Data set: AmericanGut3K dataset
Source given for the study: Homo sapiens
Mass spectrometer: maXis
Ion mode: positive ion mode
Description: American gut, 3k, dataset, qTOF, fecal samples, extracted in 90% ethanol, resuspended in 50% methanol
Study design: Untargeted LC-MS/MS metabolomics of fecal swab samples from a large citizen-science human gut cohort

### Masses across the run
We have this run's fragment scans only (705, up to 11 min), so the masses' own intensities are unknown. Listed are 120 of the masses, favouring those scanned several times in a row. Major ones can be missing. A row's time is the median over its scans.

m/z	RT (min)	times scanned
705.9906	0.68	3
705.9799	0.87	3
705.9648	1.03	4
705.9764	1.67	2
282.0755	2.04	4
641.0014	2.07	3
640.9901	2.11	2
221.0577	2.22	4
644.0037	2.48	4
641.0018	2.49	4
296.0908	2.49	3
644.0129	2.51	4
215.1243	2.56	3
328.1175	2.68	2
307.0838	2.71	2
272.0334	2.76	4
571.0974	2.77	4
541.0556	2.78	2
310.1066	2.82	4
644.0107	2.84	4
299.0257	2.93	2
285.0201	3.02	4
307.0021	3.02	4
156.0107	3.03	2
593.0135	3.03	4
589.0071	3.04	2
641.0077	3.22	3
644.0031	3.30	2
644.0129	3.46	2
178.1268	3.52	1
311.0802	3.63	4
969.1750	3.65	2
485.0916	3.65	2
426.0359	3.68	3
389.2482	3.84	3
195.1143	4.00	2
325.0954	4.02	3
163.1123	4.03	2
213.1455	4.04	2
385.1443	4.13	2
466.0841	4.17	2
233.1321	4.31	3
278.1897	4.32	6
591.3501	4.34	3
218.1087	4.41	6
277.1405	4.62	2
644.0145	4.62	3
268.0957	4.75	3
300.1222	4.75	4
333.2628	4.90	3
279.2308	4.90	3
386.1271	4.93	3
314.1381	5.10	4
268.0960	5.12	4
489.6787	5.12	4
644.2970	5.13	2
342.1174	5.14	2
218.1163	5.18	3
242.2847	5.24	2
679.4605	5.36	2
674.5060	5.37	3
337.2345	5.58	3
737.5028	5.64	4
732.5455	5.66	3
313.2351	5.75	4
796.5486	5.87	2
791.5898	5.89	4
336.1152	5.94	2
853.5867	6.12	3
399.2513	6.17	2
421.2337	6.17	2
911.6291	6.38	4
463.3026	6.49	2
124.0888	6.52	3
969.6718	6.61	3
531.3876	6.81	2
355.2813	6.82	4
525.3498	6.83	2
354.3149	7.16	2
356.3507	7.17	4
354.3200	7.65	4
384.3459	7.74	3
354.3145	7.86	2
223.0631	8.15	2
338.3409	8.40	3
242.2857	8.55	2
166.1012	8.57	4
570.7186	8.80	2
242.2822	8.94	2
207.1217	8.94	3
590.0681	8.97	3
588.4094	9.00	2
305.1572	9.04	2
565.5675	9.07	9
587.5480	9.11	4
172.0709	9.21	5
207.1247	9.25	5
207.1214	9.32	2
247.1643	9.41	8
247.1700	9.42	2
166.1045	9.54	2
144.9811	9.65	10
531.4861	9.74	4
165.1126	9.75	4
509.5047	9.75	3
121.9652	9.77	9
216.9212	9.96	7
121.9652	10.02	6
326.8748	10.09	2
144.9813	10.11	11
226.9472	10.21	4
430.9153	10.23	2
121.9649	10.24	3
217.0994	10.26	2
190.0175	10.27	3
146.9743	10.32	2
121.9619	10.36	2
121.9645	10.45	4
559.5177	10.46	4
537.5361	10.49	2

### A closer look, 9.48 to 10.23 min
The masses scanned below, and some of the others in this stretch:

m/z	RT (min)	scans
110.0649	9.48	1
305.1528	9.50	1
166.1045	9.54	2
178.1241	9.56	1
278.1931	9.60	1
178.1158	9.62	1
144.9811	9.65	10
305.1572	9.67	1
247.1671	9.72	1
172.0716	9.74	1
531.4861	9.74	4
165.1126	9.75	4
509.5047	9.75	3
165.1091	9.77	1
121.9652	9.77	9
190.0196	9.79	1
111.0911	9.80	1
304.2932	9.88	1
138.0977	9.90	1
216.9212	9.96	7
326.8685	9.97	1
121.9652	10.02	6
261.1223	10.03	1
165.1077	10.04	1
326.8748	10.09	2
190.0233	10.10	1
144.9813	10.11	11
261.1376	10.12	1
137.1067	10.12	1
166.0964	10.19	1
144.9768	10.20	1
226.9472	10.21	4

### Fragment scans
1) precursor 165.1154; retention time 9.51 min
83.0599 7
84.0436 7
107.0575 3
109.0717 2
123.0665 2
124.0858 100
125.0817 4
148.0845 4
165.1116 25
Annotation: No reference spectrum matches. Formula: undetermined.

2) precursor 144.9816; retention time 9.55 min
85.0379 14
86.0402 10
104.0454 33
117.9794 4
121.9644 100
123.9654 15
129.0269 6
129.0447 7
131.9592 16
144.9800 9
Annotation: Ion formula probably C2H7ClO3P+. A better scan would help confirm this. Some main peaks are unassigned, so the spectrum may be mixed.

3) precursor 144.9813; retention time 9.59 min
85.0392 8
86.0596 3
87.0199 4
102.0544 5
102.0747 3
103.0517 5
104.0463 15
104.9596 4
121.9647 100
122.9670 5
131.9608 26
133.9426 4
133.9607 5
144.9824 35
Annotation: Composition C2H7ClO3P+; not identified further. A better scan would help confirm this. Some main peaks are unassigned, so the spectrum may be mixed.

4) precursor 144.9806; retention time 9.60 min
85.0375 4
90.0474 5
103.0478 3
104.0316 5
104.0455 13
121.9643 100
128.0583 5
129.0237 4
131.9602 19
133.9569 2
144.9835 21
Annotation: Ion formula probably C2H7ClO3P+. A better scan would help confirm this. Some main peaks are unassigned, so the spectrum may be mixed.

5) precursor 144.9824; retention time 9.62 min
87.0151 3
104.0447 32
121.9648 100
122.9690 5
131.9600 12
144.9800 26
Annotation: Ion formula probably C5H2N2NaS+. A better scan would help confirm this. Some main peaks are unassigned, so the spectrum may be mixed.

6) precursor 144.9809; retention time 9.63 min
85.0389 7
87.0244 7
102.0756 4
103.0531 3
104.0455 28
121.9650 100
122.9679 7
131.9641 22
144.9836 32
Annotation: Ion formula probably C2H7ClO3P+. A better scan would help confirm this. Some main peaks are unassigned, so the spectrum may be mixed.

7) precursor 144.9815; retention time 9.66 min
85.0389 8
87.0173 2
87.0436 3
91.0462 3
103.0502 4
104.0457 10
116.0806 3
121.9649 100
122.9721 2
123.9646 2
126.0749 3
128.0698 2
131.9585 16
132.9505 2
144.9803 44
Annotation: Ion formula probably C2H7ClO3P+. A better scan would help confirm this. Some main peaks are unassigned, so the spectrum may be mixed.

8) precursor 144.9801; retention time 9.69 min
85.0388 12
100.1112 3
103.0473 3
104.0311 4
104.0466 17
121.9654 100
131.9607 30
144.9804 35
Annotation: Likely inorganic or metal-containing ion. A better scan would help confirm this.

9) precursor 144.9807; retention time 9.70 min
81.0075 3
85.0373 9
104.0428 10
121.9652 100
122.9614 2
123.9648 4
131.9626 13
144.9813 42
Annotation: Ion formula probably C2H7ClO3P+. A better scan would help confirm this. Some main peaks are unassigned, so the spectrum may be mixed.

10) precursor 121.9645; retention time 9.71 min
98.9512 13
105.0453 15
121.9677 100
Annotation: Likely inorganic or metal-containing ion. A better scan would help confirm this.

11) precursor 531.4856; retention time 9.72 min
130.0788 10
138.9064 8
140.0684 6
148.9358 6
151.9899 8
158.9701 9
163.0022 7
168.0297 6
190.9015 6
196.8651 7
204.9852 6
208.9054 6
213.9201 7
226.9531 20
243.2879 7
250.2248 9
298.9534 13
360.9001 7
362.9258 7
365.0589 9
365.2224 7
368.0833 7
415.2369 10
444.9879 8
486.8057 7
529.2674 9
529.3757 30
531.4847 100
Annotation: Ion formula probably C32H64N2NaO2+. This ion alone may not settle the call.

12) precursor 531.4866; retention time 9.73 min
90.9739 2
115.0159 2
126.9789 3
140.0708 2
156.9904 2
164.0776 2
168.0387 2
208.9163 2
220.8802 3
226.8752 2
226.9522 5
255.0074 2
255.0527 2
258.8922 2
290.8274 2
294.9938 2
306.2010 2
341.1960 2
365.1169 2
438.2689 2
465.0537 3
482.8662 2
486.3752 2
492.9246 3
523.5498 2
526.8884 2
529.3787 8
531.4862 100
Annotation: Ion formula probably C32H64N2NaO2+. This ion alone may not settle the call.

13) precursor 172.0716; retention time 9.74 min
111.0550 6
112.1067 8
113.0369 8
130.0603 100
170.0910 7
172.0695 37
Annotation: C6H10N3O3+; most likely C6H9N3O3 as [M+H]+. No structure assigned.
Peaks: 111.0550 C5H7N2O+ loss of CH3NO2 | 130.0603 C4H8N3O2+ loss of C2H2O | 172.0695 C6H10N3O3+ (precursor)

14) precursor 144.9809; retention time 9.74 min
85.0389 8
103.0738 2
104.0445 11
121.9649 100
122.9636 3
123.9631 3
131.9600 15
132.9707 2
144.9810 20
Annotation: Ion formula probably C2H7ClO3P+. A better scan would help confirm this. Some main peaks are unassigned, so the spectrum may be mixed.

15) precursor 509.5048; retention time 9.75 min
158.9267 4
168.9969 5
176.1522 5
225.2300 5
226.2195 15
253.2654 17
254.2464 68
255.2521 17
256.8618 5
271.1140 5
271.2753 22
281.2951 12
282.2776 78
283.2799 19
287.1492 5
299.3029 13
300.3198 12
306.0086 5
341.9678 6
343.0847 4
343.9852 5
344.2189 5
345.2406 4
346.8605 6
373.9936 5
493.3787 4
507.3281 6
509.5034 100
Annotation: Ion formula probably C32H65N2O2+. A better scan would help confirm this.
Candidates for C32H64N2O2 [M+H]+, with the chance of each: N-[2-(tetradecanoylamino)ethyl]hexadecanamide, CCCCCCCCCCCCCCCC(=O)NCCNC(=O)CCCCCCCCCCCCC, p=0.11 | N-[4-(tetradecanoylamino)butyl]tetradecanamide, CCCCCCCCCCCCCC(=O)NCCCCNC(=O)CCCCCCCCCCCCC, p=0.03 | none of these, p=0.86
Peaks: 254.2464 C16H32NO+ | 271.2753 C16H35N2O+ | 281.2951 C18H37N2+ | 282.2776 C18H36NO+ | 509.5034 C32H65N2O2+ (precursor)

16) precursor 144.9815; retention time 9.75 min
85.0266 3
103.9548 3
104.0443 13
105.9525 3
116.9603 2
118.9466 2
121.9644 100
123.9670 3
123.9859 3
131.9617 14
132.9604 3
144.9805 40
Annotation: Likely inorganic or metal-containing ion.

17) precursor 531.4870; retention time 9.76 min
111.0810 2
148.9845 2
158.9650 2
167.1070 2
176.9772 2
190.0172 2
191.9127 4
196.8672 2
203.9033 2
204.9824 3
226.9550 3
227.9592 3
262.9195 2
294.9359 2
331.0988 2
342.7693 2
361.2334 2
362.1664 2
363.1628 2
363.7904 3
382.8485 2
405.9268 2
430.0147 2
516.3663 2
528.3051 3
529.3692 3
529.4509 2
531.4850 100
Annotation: Composition C32H64N2NaO2+; not identified further. This ion alone may not settle the call.

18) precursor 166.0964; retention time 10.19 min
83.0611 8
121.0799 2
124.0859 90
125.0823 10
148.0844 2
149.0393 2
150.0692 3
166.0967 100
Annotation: C8H12N3O+; most likely C8H11N3O as [M+H]+. No structure assigned.
Peaks: 83.0611 C4H7N2+ loss of C4H5NO | 124.0859 C6H10N3+ loss of C2H2O | 166.0967 C8H12N3O+ (precursor)

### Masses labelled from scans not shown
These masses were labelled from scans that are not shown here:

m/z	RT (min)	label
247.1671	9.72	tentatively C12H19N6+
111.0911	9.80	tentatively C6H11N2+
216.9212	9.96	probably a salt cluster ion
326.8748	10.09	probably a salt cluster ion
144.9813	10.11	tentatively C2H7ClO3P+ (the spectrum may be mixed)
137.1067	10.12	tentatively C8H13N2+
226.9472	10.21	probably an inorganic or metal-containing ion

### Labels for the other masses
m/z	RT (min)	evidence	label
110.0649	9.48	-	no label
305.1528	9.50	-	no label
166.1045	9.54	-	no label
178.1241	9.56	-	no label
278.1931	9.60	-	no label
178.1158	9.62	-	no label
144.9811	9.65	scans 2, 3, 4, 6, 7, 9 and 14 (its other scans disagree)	tentatively C2H7ClO3P+ (the spectrum may be mixed)
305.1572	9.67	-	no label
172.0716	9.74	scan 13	probably C6H9N3O3 [M+H]+
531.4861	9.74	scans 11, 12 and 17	tentatively C32H64N2NaO2+
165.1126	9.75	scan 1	no label
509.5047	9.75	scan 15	tentatively C32H65N2O2+
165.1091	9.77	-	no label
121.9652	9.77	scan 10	probably an inorganic or metal-containing ion
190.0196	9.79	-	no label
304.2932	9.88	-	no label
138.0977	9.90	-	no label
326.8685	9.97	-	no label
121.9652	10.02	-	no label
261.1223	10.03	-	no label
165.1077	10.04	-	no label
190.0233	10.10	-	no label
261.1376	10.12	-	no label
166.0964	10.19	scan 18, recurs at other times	probably C8H11N3O [M+H]+ (perhaps background, or a peak's tail)
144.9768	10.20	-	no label